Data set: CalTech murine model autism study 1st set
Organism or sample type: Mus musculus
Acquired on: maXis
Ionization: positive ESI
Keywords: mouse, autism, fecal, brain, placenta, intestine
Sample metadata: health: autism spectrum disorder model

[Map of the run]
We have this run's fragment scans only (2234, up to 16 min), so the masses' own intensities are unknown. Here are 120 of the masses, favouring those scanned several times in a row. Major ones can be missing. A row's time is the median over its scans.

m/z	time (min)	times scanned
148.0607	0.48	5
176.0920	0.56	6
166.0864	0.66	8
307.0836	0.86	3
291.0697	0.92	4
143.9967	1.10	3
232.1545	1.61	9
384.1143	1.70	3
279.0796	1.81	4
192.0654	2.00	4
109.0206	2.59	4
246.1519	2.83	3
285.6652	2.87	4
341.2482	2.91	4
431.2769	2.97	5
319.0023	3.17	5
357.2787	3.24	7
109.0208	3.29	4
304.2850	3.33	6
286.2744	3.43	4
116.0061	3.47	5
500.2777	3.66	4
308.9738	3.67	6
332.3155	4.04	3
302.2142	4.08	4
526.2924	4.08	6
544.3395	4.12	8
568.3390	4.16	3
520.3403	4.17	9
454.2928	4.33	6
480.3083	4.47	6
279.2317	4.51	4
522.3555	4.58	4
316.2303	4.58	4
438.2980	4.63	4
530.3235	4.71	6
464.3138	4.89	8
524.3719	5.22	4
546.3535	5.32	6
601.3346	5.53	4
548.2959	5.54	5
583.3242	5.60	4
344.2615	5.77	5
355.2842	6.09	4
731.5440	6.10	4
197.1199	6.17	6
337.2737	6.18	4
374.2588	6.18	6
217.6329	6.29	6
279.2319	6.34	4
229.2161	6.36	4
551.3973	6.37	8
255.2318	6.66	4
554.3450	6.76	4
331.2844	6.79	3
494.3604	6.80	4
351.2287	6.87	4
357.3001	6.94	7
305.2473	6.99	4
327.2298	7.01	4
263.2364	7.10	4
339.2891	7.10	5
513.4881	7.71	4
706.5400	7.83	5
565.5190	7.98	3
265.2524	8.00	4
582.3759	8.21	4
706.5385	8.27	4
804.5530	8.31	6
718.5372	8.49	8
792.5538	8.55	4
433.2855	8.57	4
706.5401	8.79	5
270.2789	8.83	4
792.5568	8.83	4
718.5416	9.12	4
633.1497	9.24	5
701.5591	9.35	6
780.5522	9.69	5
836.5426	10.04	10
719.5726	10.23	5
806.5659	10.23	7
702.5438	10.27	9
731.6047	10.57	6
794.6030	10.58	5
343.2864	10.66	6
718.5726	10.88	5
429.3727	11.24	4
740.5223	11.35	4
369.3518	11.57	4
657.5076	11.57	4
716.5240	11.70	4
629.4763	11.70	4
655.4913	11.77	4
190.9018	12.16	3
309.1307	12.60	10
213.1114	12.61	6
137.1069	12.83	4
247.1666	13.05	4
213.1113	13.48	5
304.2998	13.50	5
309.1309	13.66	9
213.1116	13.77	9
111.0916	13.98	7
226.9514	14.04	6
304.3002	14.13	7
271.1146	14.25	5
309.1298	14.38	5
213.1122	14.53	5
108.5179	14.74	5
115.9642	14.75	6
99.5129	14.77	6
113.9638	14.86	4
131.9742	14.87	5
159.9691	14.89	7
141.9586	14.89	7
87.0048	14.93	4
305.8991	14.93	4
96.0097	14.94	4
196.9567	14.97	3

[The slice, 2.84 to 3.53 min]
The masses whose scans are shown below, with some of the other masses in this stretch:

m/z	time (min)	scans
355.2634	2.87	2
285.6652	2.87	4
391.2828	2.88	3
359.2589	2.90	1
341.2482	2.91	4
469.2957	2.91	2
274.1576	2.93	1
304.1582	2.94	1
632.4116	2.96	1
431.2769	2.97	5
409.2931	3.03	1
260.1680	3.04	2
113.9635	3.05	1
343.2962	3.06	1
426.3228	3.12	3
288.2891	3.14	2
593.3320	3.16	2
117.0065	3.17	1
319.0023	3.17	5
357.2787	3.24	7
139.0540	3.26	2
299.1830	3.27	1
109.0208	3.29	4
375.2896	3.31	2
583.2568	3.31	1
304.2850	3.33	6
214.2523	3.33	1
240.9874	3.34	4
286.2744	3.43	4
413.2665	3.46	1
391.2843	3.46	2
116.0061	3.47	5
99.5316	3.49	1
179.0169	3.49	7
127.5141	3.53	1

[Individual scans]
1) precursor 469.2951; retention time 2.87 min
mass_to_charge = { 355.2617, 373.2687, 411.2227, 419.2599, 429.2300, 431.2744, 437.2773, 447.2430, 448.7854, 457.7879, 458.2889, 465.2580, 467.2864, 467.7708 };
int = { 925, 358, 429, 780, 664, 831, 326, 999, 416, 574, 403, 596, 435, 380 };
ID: No annotation.

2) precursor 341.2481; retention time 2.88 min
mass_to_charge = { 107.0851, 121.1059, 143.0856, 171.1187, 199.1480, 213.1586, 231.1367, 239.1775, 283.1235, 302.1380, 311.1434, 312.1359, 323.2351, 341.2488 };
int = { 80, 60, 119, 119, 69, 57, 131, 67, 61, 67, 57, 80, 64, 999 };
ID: Ion formula probably C23H33O2+.

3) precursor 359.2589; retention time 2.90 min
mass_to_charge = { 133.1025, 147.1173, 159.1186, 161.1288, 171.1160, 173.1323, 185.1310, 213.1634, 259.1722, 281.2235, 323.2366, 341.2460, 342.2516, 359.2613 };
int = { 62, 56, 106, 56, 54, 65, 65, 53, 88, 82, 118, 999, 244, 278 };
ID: Ion formula probably C23H35O3+. This scan alone may not settle the call. (p = 0.89).
Peak assignments: m/z 359.2613 C23H35O3+ (precursor); m/z 341.2460 C23H33O2+ (H2O lost); m/z 323.2366 C23H31O+ (2 H2O lost); m/z 213.1634 C16H21+ (C7H14O3 lost); m/z 173.1323 C13H17+ (C10H18O3 lost); m/z 147.1173 C11H15+

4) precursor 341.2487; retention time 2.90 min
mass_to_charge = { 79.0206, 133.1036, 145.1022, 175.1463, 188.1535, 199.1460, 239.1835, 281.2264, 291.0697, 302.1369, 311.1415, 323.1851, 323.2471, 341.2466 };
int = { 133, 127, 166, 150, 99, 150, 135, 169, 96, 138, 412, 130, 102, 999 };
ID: Fragments with one fitting formula: 145.1022 C11H13+.

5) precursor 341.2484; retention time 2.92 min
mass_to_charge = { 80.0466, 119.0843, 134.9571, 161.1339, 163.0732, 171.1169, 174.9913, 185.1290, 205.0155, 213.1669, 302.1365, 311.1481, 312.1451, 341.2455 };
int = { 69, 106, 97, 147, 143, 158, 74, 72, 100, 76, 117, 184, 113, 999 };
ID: Fragments with one fitting formula: 171.1169 C13H15+.

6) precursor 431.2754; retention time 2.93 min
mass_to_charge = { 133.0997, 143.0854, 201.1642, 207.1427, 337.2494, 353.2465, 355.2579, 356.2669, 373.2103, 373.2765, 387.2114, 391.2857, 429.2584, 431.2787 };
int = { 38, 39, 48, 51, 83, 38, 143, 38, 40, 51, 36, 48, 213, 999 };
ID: Fragments with one fitting formula: 143.0854 C11H11+. Tentative formulas, best first: C21H39N2O7+ 0.12.

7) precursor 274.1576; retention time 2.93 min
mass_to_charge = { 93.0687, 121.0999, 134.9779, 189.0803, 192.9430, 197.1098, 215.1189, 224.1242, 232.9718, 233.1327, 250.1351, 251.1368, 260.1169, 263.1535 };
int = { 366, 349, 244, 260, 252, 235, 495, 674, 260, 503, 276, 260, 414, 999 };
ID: No confident match or formula.

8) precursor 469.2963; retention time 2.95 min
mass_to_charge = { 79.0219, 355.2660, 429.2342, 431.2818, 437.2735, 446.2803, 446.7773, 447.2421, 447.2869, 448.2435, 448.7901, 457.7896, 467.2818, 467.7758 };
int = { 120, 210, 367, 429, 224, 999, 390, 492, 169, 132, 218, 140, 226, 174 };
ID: Unassigned.

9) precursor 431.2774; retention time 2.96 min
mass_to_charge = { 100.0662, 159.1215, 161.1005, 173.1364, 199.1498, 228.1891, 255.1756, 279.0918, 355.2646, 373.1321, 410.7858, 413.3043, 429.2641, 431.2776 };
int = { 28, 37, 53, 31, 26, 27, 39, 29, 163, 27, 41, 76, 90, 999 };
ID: Unknown.

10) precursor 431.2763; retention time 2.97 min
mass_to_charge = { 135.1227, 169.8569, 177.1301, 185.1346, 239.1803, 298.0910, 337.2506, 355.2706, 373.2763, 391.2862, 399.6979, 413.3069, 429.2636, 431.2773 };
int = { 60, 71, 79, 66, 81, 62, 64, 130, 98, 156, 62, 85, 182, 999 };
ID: Ion formula probably C24H40NaO5+.

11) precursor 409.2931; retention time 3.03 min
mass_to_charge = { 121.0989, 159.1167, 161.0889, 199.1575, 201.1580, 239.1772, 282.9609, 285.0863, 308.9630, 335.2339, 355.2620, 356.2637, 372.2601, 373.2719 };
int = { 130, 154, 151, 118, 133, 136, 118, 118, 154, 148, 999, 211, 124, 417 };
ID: Neutral losses: 2 H2O to 373.2719, 3 H2O to 355.2620. Fragments with one fitting formula: 159.1167 C12H15+.

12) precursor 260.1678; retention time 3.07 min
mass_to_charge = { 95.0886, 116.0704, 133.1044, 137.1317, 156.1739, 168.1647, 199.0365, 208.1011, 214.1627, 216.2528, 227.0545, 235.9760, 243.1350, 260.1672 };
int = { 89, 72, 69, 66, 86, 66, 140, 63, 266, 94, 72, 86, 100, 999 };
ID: Ion formula probably C13H26NO2S+. This scan alone may not settle the call.

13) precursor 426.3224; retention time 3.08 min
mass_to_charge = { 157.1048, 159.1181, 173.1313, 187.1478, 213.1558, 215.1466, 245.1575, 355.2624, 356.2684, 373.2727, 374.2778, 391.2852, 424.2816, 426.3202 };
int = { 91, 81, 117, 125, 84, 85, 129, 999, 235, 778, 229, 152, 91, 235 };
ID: [M+NH4]+ of C24H40O5; probably cholic acid, CC(CCC(=O)O)C1CCC2C3C(O)CC4CC(O)CCC4(C)C3CC(O)C12C or a near isomer. (p = 0.88).
Peak assignments: m/z 426.3202 C24H44NO5+ (precursor); m/z 391.2852 C24H39O4+ (H2O + NH3 lost); m/z 373.2727 C24H37O3+ (2 H2O + NH3 lost); m/z 355.2624 C24H35O2+; m/z 187.1478 C14H19+
Chance of each structure for C24H40O5 [M+NH4]+: cholic acid, CC(CCC(=O)O)C1CCC2C3C(O)CC4CC(O)CCC4(C)C3CC(O)C12C, p=0.26; 1,3,12-Trihydroxycholan-24-oic acid, CC(CCC(=O)O)C1CCC2C3CCC4CC(O)CC(O)C4(C)C3CC(O)C12C, p=0.10; 1beta,3alpha,7alpha-Trihydroxy-5beta-cholan-24-oic Acid, CC(CCC(=O)O)C1CCC2C3C(O)CC4CC(O)CC(O)C4(C)C3CCC12C, p=0.06; avicholic acid, CC(CCC(=O)O)C1C(O)CC2C3C(O)CC4CC(O)CCC4(C)C3CCC21C, p=0.04; something else, p=0.54

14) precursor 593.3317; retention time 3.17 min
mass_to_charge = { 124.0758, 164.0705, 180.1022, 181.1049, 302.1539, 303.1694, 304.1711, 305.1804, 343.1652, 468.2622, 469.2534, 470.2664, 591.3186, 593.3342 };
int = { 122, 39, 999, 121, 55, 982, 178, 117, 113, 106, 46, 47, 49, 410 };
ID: [M+H]+ of C33H44N4O6; best candidate, uncertain: Urobilinogen, CCC1=C(C)C(Cc2[nH]c(Cc3[nH]c(CC4NC(=O)C(C)=C4CC)c(C)c3CCC(=O)O)c(CCC(=O)O)c2C)NC1=O. (p = 0.61). Class: Tetrapyrroles and derivatives.
Peak assignments: m/z 593.3342 C33H45N4O6+ (precursor); m/z 470.2664 C26H36N3O5+ (C7H9NO lost); m/z 468.2622 C27H36N2O5+•; m/z 343.1652 C19H23N2O4+; m/z 303.1694 C17H23N2O3+; m/z 302.1539 C21H20NO+; m/z 180.1022 C10H14NO2+; m/z 124.0758 C7H10NO+
Chance of each structure for C33H44N4O6 [M+H]+: Urobilinogen, CCC1=C(C)C(Cc2[nH]c(Cc3[nH]c(CC4NC(=O)C(C)=C4CC)c(C)c3CCC(=O)O)c(CCC(=O)O)c2C)NC1=O, p=0.61; CCC1=C(C)C(Cc2[nH]c(Cc3[nH]c(CC4NC(=O)C(CC)=C4C)c(C)c3CCC(=O)O)c(CCC(=O)O)c2C)NC1=O, p=0.06; something else, p=0.33

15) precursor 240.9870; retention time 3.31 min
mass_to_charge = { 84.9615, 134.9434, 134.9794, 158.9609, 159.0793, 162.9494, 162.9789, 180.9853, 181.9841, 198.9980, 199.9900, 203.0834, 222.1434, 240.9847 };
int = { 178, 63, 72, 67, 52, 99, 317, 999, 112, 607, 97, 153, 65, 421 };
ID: Likely inorganic or metal-containing ion. This scan alone may not settle the call. (p = 0.78)

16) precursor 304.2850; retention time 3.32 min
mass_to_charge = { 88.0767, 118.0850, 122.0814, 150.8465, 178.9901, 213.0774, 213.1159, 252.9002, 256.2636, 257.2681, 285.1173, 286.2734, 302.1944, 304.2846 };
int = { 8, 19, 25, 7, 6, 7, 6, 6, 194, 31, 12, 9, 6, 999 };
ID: Ion formula probably C17H38NO3+. This scan alone may not settle the call. (p = 0.89).
Peak assignments: m/z 304.2846 C17H38NO3+ (precursor); m/z 286.2734 C17H36NO2+ (H2O lost); m/z 256.2636 C16H34NO+ (CH4O2 lost); m/z 122.0814 C4H12NO3+ (C13H26 lost); m/z 88.0767 C4H10NO+

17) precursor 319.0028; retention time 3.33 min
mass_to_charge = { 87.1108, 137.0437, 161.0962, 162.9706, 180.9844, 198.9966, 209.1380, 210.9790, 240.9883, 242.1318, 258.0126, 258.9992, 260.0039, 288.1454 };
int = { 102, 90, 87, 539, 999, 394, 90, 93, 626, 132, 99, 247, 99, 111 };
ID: No annotation.

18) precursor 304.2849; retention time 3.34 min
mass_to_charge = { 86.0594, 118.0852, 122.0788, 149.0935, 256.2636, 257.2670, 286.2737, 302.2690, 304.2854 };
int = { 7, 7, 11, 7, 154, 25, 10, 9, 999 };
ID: [M+H]+ of C17H37NO3; a weak lead is N,N-bis(2-hydroxyethyl)tridecan-1-amine oxide, CCCCCCCCCCCCC[N+]([O-])(CCO)CCO or something close to it. (p = 0.52). Class: Organonitrogen compounds.
Peak assignments: m/z 304.2854 C17H38NO3+ (precursor); m/z 286.2737 C17H36NO2+ (H2O lost); m/z 256.2636 C16H34NO+ (CH4O2 lost); m/z 86.0594 C4H8NO+
Chance of each structure for C17H37NO3 [M+H]+: N,N-bis(2-hydroxyethyl)tridecan-1-amine oxide, CCCCCCCCCCCCC[N+]([O-])(CCO)CCO, p=0.43; something else, p=0.57

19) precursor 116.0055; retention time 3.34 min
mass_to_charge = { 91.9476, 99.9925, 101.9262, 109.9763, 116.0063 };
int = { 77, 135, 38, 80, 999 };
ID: Likely inorganic or metal-containing ion. (p = 0.65)

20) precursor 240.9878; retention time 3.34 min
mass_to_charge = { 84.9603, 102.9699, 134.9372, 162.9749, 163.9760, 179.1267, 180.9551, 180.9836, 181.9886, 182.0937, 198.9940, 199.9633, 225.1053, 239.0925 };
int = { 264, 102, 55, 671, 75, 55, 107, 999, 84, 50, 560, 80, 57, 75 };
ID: Likely inorganic or metal-containing ion. (p = 0.80)

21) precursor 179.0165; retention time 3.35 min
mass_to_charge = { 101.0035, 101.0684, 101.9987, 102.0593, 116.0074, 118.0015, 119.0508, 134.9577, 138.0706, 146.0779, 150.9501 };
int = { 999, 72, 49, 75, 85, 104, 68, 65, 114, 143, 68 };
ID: Ion formula probably C4H12NaO2S2+. This ion alone may not settle the call. (p = 0.72).
Peak assignments: m/z 101.0035 C2H6NaOS+ (C2H6OS lost)

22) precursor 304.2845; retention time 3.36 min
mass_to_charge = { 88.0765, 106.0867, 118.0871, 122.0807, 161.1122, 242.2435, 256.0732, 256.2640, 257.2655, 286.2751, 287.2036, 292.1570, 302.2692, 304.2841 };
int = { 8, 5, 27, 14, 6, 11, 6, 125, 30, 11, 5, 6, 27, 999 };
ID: [M+H]+ of C17H37NO3; a weak lead is N,N-bis(2-hydroxyethyl)tridecan-1-amine oxide, CCCCCCCCCCCCC[N+]([O-])(CCO)CCO or something close to it. (p = 0.52). Class: Organonitrogen compounds.
Peak assignments: m/z 304.2841 C17H38NO3+ (precursor); m/z 286.2751 C17H36NO2+ (H2O lost); m/z 256.2640 C16H34NO+ (CH4O2 lost); m/z 122.0807 C4H12NO3+ (C13H26 lost); m/z 118.0871 C5H12NO2+ (C12H26O lost); m/z 106.0867 C4H12NO2+ (C13H26O lost); m/z 88.0765 C4H10NO+
Chance of each structure for C17H37NO3 [M+H]+: N,N-bis(2-hydroxyethyl)tridecan-1-amine oxide, CCCCCCCCCCCCC[N+]([O-])(CCO)CCO, p=0.42; something else, p=0.58

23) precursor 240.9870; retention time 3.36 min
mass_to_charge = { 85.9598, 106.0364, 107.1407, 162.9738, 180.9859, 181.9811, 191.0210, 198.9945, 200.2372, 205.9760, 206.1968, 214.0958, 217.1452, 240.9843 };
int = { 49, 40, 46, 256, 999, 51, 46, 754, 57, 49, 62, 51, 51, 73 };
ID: Likely inorganic or metal-containing ion. (p = 0.80)

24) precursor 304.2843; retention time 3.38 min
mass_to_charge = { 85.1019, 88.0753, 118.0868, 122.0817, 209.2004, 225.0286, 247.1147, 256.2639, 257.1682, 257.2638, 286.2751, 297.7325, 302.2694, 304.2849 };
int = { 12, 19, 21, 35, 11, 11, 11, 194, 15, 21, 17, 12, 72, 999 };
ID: Composition C17H38NO3+; not identified further. (p = 0.91).
Peak assignments: m/z 304.2849 C17H38NO3+ (precursor); m/z 286.2751 C17H36NO2+ (H2O lost); m/z 256.2639 C16H34NO+ (CH4O2 lost); m/z 122.0817 C4H12NO3+ (C13H26 lost); m/z 118.0868 C5H12NO2+ (C12H26O lost); m/z 88.0753 C4H10NO+; m/z 85.1019 C6H13+

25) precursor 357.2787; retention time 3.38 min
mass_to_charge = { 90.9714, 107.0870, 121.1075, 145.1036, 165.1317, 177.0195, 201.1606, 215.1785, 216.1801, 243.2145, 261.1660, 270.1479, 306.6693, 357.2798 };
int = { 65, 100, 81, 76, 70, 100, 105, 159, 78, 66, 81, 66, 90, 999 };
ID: Ion formula probably C24H37O2+. This scan alone may not settle the call.

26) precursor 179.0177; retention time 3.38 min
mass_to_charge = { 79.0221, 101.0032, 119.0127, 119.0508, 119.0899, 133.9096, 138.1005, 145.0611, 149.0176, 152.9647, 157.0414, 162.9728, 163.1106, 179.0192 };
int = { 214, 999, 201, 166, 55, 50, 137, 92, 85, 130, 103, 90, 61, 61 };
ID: Ion formula probably C4H12NaO2S2+. This ion alone may not settle the call. (p = 0.69).
Peak assignments: m/z 179.0192 C4H12NaO2S2+ (precursor); m/z 101.0032 C2H6NaOS+ (C2H6OS lost); m/z 79.0221 C2H7OS+ (C2H5NaOS lost)

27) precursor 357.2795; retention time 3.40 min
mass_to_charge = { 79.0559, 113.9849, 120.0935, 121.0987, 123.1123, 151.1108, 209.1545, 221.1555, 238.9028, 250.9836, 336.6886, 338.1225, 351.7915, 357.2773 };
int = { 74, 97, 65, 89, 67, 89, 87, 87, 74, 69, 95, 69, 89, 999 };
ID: Ion formula probably C24H37O2+. This scan alone may not settle the call.

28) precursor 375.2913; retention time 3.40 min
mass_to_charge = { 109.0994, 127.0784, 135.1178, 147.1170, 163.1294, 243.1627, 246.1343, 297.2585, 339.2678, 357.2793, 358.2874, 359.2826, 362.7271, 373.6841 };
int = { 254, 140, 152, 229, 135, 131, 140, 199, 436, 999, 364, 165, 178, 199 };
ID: Ion formula probably C24H39O3+. This scan alone may not settle the call. Some main peaks are unassigned, so the spectrum may be mixed.

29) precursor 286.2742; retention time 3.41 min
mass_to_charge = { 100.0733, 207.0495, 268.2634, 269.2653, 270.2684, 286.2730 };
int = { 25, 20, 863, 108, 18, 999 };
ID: Composition C17H36NO2+; not identified further. This scan alone may not settle the call. (p = 0.95).
Peak assignments: m/z 286.2730 C17H36NO2+ (precursor); m/z 268.2634 C17H34NO+ (H2O lost)

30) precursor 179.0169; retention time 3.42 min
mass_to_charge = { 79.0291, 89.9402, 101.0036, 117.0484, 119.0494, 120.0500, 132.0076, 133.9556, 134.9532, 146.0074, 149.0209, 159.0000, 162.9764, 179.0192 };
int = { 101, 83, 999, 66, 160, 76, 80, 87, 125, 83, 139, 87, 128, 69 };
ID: Ion formula probably C4H12NaO2S2+. This ion alone may not settle the call. (p = 0.75).
Peak assignments: m/z 179.0192 C4H12NaO2S2+ (precursor); m/z 101.0036 C2H6NaOS+ (C2H6OS lost)

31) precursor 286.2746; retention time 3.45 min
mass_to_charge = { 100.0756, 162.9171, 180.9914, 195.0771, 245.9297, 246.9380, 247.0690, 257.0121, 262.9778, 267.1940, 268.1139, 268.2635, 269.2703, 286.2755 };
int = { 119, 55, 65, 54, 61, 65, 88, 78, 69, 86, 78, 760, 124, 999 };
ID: C17H36NO2+; most likely C17H35NO2 as [M+H]+. No structure assigned. (p = 0.74).
Peak assignments: m/z 286.2755 C17H36NO2+ (precursor); m/z 268.2635 C17H34NO+ (H2O lost); m/z 100.0756 C5H10NO+ (C12H26O lost)

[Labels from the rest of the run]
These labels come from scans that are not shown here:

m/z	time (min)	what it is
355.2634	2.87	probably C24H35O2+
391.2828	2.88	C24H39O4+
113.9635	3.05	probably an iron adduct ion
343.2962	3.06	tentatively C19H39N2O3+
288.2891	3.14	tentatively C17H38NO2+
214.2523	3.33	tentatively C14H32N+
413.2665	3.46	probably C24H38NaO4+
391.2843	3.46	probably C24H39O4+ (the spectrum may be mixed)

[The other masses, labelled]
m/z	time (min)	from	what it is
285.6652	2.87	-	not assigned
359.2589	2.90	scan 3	tentatively C23H35O3+
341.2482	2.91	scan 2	tentatively C23H33O2+
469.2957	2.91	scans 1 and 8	not assigned
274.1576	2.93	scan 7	not assigned
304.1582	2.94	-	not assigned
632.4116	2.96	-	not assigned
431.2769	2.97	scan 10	tentatively C24H40NaO5+
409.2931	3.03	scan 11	not assigned
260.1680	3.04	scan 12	tentatively C13H26NO2S+
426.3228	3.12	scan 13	likely cholic acid or an isomer, C24H40O5 [M+NH4]+
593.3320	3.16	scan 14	tentatively Urobilinogen, C33H44N4O6 [M+H]+
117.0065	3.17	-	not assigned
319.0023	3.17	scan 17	not assigned
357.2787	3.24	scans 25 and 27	tentatively C24H37O2+
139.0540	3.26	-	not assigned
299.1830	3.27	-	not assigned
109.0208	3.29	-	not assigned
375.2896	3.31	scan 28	tentatively C24H39O3+ (the spectrum may be mixed)
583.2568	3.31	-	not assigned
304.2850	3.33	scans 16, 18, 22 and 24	tentatively N,N-bis(2-hydroxyethyl)tridecan-1-amine oxide or an isomer, C17H37NO3 [M+H]+, usually a lab contaminant
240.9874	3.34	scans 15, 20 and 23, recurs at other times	probably an inorganic or metal-containing ion (perhaps background, or a peak's tail)
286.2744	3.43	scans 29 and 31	probably C17H35NO2 [M+H]+
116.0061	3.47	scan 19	probably an inorganic or metal-containing ion
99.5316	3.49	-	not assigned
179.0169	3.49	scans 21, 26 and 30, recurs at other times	tentatively C4H12NaO2S2+ (perhaps background, or a peak's tail)
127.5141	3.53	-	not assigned